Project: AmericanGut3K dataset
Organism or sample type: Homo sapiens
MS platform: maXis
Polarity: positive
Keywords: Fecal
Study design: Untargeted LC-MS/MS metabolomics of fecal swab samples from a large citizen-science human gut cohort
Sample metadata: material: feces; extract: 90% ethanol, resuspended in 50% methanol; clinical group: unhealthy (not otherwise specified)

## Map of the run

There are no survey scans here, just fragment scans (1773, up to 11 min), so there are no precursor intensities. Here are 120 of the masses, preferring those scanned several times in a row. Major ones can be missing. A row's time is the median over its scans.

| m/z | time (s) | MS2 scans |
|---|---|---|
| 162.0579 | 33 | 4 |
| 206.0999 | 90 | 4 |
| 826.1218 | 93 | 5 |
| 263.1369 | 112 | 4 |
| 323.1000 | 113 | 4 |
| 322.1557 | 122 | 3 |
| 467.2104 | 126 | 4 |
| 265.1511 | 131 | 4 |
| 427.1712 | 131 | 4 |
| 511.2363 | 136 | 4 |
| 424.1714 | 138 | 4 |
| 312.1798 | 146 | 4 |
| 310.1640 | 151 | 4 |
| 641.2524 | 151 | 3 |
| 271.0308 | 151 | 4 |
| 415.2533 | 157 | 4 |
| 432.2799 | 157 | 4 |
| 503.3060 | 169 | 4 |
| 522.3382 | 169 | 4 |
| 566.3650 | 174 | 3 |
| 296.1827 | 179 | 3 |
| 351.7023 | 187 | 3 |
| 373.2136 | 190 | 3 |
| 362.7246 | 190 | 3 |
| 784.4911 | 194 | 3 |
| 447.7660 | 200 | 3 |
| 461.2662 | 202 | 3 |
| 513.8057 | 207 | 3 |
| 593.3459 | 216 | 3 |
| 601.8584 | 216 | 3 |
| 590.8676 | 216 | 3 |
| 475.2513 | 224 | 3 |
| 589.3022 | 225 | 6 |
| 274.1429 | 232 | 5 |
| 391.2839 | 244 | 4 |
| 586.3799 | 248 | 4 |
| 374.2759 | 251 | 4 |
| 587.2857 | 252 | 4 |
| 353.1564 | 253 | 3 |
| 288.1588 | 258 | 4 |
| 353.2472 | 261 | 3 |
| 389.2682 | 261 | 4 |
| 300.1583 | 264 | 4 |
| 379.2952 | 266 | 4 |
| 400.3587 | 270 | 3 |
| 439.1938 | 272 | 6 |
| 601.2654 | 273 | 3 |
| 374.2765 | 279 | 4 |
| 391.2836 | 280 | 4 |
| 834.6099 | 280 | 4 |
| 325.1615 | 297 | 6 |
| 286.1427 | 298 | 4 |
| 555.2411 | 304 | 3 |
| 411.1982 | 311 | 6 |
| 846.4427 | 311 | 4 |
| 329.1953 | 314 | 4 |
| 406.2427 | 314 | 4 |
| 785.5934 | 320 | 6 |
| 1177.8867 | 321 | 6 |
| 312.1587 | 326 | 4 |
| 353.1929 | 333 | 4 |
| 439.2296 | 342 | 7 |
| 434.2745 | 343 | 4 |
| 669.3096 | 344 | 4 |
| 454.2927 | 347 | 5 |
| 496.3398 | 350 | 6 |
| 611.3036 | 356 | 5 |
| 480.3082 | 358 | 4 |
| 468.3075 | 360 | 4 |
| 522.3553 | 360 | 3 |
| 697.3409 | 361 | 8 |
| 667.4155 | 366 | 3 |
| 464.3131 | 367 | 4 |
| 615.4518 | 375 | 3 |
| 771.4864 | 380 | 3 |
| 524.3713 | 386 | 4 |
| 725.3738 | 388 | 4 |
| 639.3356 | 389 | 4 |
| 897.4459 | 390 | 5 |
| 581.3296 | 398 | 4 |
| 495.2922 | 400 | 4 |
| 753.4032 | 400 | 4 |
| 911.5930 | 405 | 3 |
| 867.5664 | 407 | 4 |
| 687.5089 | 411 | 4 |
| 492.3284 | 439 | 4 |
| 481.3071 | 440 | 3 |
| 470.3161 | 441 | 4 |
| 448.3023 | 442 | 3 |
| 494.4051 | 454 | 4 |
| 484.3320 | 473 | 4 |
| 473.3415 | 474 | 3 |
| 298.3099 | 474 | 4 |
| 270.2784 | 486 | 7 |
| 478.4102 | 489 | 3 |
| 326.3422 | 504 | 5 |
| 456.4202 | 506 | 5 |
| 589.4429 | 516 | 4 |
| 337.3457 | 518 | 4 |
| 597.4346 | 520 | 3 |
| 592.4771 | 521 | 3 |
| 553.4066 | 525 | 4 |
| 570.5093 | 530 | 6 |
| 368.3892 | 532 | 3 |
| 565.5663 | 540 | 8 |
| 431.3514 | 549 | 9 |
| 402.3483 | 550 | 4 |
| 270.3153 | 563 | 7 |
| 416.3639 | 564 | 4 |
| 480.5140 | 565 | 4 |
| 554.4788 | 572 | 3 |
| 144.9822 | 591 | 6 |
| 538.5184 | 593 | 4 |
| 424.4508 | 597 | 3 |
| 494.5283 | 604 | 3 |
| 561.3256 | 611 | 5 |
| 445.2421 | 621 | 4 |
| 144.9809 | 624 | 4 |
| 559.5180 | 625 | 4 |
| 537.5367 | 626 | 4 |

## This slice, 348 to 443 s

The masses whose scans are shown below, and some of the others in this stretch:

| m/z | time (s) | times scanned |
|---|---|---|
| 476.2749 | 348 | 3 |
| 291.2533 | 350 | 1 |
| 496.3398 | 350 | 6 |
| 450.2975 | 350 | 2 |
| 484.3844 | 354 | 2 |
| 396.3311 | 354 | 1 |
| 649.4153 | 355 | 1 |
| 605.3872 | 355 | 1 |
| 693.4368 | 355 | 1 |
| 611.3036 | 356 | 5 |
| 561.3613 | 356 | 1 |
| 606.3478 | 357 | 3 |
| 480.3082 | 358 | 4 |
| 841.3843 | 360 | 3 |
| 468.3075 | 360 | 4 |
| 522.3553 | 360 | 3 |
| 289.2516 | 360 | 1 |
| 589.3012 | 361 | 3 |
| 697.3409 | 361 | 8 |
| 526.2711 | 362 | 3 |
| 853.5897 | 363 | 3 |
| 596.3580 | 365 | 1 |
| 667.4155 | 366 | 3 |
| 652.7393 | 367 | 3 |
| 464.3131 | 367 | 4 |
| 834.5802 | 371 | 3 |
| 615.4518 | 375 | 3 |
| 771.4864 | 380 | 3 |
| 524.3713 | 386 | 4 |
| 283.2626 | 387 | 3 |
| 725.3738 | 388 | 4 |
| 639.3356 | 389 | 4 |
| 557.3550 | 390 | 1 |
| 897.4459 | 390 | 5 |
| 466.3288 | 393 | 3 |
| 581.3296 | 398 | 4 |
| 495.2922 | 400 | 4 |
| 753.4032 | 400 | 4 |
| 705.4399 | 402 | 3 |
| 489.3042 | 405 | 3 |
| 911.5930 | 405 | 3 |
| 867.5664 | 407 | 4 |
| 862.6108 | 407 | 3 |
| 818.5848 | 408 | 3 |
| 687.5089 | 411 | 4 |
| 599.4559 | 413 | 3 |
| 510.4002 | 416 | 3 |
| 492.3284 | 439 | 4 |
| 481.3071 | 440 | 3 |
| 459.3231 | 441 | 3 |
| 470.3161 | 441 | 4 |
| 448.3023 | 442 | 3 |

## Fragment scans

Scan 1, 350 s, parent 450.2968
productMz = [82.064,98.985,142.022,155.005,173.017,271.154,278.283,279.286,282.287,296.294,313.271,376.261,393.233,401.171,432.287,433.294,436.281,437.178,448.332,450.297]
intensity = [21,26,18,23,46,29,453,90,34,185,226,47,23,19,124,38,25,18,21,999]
Probably LPE O-17:2, C22H44NO6P, as [M+H]+.
Peak assignments:
m/z 82.064 C5H8N+
m/z 98.985 H4O4P+
m/z 278.283 C19H36N+ (loss of C3H9O6P)
m/z 296.294 C19H38NO+ (loss of C3H7O5P)
m/z 313.271 C19H37O3+ (loss of C3H8NO3P)
m/z 376.261 C19H39NO4P+ (loss of C3H6O2)
m/z 432.287 C22H43NO5P+ (loss of H2O)
m/z 436.281 C21H43NO6P+ (loss of CH2)
m/z 450.297 precursor

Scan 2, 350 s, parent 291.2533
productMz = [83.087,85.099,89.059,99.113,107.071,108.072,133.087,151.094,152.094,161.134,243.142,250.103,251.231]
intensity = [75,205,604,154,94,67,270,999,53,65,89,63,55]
The ion is C16H35O4+. This scan alone may not settle the call. Some main peaks are unassigned, so the spectrum may be mixed.

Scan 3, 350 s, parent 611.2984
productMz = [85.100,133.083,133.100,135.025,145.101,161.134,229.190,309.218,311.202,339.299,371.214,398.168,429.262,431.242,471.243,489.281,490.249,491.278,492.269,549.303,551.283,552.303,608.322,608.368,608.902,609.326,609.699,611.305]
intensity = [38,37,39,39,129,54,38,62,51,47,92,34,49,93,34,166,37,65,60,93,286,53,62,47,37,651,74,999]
Tentative composition C29H48NaO12+. This scan alone may not settle the call.
Peak assignments:
m/z 85.100 C6H13+
m/z 133.100 C10H13+
m/z 145.101 C11H13+
m/z 431.242 C23H36NaO6+ (loss of C6H12O6)
m/z 471.243 C20H39O12+ (loss of C9H9Na)
m/z 491.278 C22H44NaO10+ (loss of C7H4O2)
m/z 549.303 C28H46NaO9+ (loss of CH2O3)
m/z 611.305 precursor

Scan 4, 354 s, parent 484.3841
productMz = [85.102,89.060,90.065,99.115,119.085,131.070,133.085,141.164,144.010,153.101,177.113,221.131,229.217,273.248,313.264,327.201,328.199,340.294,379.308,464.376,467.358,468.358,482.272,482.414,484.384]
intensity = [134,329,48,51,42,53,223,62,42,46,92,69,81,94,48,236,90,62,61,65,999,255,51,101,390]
[M+NH4]+ of C24H50O8; a weak lead is CCCCCCCCCCOCCOCCOCCOCCOCCOCCOCCO or something close to it.
Peak assignments:
m/z 89.060 C4H9O2+
m/z 99.115 C7H15+
m/z 119.085 C9H11+
m/z 131.070 C6H11O3+
m/z 133.085 C6H13O3+
m/z 141.164 C10H21+
m/z 327.201 C14H31O8+ (loss of C10H23N)
m/z 467.358 C24H51O8+ (loss of NH3)
m/z 484.384 precursor

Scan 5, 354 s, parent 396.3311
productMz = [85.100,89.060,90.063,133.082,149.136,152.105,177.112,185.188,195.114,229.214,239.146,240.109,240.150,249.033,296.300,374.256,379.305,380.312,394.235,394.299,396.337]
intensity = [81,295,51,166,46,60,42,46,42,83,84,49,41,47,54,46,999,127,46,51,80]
Likely formula C20H42O6 ([M+NH4]+, ion C20H46NO6+). Class: Organooxygen compounds. This scan alone may not settle the call.
Chance of each structure for C20H42O6 [M+NH4]+:
2-[2-[2-[2-(2-decoxyethoxy)ethoxy]ethoxy]ethoxy]ethanol, CCCCCCCCCCOCCOCCOCCOCCOCCO 40%
CCCCCCC(C)CCOCCOCCOCCOCCOCCO 7%
CCC(C)CCCCCCOCCOCCOCCOCCOCCO 6%
CC(C)CCCC(C)CCOCCOCCOCCOCCOCCO 4%
CC(C)CCCCCCCOCCOCCOCCOCCOCCO 3%
other 40%
Peak assignments:
m/z 85.100 C6H13+
m/z 89.060 C4H9O2+
m/z 177.112 C8H17O4+
m/z 379.305 C20H43O6+ (loss of NH3)

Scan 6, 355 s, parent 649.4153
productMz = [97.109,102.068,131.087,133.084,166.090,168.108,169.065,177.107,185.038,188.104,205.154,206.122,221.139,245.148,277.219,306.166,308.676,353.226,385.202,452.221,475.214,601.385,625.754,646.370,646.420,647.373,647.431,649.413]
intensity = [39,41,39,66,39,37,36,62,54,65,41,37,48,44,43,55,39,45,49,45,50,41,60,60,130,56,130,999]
Tentative composition C31H62NaO12+. This ion alone may not settle the call.

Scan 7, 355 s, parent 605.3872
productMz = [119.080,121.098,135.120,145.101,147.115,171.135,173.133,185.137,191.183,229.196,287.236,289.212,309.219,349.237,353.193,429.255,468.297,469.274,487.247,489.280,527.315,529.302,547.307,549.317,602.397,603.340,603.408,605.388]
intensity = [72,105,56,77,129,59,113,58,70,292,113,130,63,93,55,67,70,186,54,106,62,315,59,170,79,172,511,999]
The ion is C29H58NaO11+. This ion alone may not settle the call.

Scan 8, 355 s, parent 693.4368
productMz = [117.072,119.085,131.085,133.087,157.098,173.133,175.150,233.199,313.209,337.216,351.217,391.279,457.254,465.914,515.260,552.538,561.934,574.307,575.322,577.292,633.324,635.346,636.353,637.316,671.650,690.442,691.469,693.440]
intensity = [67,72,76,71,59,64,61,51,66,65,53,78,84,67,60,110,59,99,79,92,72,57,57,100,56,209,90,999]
Small ions: 173.133 C13H17+, 131.085 C10H11+, 119.085 C9H11+. Formula: undetermined. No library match.

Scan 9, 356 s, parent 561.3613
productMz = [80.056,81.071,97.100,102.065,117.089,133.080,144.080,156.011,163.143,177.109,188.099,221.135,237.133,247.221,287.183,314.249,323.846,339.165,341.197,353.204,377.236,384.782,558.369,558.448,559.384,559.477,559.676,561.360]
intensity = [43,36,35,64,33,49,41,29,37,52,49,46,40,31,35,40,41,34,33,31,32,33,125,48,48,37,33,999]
Small ions: 144.080 C10H10N+, 97.100 C7H13+, 81.071 C6H9+. Formula: undetermined. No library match.

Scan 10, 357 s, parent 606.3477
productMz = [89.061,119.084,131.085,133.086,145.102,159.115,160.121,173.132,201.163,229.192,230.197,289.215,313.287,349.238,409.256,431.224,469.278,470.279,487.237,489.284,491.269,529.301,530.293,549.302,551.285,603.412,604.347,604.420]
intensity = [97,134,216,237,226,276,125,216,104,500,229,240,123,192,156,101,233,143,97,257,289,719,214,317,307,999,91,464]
Tentative composition C29H52NO12+.
Peak assignments:
m/z 119.084 C9H11+
m/z 131.085 C10H11+
m/z 133.086 C6H13O3+
m/z 145.102 C11H13+
m/z 159.115 C12H15+
m/z 173.132 C13H17+
m/z 201.163 C15H21+
m/z 289.215 C19H29O2+
m/z 313.287 C23H37+
m/z 349.238 C21H33O4+
m/z 409.256 C23H37O6+ (loss of C6H15NO6)
m/z 431.224 C21H35O9+ (loss of C8H17NO3)
m/z 469.278 C25H41O8+ (loss of C4H11NO4)
m/z 489.284 C28H41O7+
m/z 529.301 C27H45O10+ (loss of C2H7NO2)
m/z 530.293 C26H44NO10+ (loss of C3H8O2)

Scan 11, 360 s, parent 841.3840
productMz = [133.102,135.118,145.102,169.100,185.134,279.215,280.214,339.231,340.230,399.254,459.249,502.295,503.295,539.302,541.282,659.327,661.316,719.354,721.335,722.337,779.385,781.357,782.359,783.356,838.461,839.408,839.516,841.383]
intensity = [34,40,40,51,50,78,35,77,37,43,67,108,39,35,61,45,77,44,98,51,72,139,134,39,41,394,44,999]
Tentative composition C41H54N8NaO10+. This scan alone may not settle the call.
Peak assignments:
m/z 145.102 C11H13+
m/z 169.100 C13H13+
m/z 779.385 C40H52N8NaO7+ (loss of CH2O3)
m/z 781.357 C39H50N8NaO8+ (loss of C2H4O2)
m/z 841.383 precursor

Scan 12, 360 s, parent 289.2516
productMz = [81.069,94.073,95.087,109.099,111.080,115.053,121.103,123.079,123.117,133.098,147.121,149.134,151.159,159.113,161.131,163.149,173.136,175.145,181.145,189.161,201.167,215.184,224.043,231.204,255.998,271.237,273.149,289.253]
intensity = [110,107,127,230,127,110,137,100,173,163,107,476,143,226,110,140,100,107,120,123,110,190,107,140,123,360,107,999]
The ion is C20H33O+.

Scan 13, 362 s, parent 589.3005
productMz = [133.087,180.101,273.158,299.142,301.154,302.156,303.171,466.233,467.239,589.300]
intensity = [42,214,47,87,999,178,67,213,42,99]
Likely formula C33H40N4O6 ([M+H]+, ion C33H41N4O6+). Class: Tetrapyrroles and derivatives.
Peak assignments:
m/z 180.101 C10H14NO2+
m/z 273.158 C16H21N2O2+
m/z 299.142 C22H19O+
m/z 301.154 C17H21N2O3+
m/z 589.300 precursor

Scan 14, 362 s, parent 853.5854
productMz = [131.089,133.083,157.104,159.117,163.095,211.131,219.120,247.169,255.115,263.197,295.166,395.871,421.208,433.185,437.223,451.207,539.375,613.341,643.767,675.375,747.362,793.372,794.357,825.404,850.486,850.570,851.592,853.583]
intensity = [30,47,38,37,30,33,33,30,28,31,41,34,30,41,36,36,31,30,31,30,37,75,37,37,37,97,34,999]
Tentative composition C42H86NaO15+. This ion alone may not settle the call.

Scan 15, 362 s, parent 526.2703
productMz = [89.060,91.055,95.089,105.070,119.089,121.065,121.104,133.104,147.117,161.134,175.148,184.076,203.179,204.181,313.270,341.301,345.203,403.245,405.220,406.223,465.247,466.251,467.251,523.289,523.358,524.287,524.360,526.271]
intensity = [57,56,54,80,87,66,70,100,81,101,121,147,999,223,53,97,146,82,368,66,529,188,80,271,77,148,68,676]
Small ions: 147.117 C11H15+, 121.065 C8H9O+, 105.070 C8H9+, 91.055 C7H7+, 89.060 C4H9O2+. Formula: undetermined. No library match.

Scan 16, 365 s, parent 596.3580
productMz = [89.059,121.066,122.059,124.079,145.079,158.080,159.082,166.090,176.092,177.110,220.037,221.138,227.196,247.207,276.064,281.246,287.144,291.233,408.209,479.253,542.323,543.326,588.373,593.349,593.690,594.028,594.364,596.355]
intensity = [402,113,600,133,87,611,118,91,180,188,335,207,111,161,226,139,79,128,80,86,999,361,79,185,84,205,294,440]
Neutral losses: 3 H2O to 542.323. Small ions: 89.059 C4H9O2+. Often a marker: 89.059 (polyethylene glycol unit); isomers are possible. Formula: undetermined. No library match.

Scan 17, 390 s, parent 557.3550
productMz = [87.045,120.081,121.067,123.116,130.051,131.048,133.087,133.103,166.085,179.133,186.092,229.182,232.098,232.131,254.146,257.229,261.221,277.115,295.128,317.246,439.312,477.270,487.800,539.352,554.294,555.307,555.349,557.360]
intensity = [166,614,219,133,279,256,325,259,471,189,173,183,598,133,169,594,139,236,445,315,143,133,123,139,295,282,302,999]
Small ions: 123.116 C9H15+, 120.081 C8H10N+, 87.045 C4H7O2+. Often a marker: 120.081 (phenylalanine immonium); isomers are possible. Formula: undetermined. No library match.

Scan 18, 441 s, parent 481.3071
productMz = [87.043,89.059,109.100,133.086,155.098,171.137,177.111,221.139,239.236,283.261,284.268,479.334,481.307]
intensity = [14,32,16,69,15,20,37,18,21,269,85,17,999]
Small ions: 133.086 C6H13O3+, 89.059 C4H9O2+, 87.043 C4H7O2+. Often a marker: 133.086 (polyethylene glycol unit); isomers are possible. Formula: undetermined. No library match.

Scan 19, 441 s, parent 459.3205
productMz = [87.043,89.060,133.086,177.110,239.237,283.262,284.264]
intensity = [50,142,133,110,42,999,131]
Tentative composition C27H43N2O4+. This scan alone may not settle the call.
Peak assignments:
m/z 87.043 C4H7O2+
m/z 239.237 C16H31O+
m/z 283.262 C18H35O2+ (loss of C9H8N2O2)

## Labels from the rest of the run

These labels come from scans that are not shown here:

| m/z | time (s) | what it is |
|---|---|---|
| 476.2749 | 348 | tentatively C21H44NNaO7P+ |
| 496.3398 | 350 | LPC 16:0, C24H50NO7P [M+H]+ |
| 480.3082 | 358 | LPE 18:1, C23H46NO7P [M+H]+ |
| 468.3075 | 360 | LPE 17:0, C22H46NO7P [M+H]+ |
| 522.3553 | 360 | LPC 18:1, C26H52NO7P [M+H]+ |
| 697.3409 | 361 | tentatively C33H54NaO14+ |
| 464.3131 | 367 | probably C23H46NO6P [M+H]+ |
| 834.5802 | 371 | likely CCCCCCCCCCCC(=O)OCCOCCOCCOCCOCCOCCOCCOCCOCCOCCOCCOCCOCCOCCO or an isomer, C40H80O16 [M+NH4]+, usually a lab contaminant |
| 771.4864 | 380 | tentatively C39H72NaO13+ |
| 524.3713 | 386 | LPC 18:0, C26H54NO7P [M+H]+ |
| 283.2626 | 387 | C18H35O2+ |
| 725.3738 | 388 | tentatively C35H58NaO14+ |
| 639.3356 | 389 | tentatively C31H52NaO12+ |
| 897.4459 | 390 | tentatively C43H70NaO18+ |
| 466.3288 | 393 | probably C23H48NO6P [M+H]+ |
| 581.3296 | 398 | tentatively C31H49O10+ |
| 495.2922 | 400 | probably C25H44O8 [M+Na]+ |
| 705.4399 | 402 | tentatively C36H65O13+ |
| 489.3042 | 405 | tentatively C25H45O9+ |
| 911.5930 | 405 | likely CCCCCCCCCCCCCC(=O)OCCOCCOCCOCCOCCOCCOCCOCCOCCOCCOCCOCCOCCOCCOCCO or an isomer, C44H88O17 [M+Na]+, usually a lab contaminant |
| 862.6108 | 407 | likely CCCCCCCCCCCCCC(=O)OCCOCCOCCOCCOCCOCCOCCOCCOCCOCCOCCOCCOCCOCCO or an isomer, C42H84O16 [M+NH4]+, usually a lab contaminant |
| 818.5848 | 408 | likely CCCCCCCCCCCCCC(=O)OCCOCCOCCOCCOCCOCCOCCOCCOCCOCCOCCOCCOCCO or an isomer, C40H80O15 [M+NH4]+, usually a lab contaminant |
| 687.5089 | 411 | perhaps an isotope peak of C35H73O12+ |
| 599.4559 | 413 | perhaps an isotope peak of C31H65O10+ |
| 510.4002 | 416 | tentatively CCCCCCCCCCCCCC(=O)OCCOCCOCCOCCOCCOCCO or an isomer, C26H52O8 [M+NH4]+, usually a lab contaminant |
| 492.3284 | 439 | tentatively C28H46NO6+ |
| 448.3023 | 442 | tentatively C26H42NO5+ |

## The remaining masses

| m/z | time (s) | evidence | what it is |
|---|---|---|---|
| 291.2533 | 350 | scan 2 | probably C16H35O4+ (the spectrum may be mixed) |
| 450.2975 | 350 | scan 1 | likely LPE O-17:2, C22H44NO6P [M+H]+ |
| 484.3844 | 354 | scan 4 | tentatively CCCCCCCCCCOCCOCCOCCOCCOCCOCCOCCO or an isomer, C24H50O8 [M+NH4]+, usually a lab contaminant |
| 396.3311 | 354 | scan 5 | probably C20H42O6 [M+NH4]+ |
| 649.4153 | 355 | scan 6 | tentatively C31H62NaO12+ |
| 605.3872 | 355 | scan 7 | probably C29H58NaO11+ |
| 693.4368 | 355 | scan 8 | unlabelled |
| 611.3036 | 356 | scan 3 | tentatively C29H48NaO12+ |
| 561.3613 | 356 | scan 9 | unlabelled |
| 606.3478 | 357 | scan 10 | tentatively C29H52NO12+ |
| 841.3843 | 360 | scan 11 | tentatively C41H54N8NaO10+ |
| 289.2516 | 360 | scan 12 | probably C20H33O+ |
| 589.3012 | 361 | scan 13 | probably C33H40N4O6 [M+H]+ |
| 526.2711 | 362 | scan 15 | unlabelled |
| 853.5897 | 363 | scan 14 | tentatively C42H86NaO15+ |
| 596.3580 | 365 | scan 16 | unlabelled |
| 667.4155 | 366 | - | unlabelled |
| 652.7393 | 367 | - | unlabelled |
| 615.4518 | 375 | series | probably a PEG-type polymer or detergent, in a series with steps of C2H4O |
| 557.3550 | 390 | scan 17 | unlabelled |
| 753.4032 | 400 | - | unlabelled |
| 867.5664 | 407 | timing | probably [M+Na]+ of the molecule that gives 862.6108 (C42H84O16), usually a lab contaminant |
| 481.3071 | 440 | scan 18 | unlabelled |
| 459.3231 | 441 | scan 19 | tentatively C27H43N2O4+ |
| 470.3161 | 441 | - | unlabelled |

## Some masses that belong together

- At 407 s, 2 masses probably come from one molecule, likely CCCCCCCCCCCCCC(=O)OCCOCCOCCOCCOCCOCCOCCOCCOCCOCCOCCOCCOCCOCCO or an isomer (C42H84O16), usually a lab contaminant: 862.6108 [M+NH4]+ and 867.5664 [M+Na]+.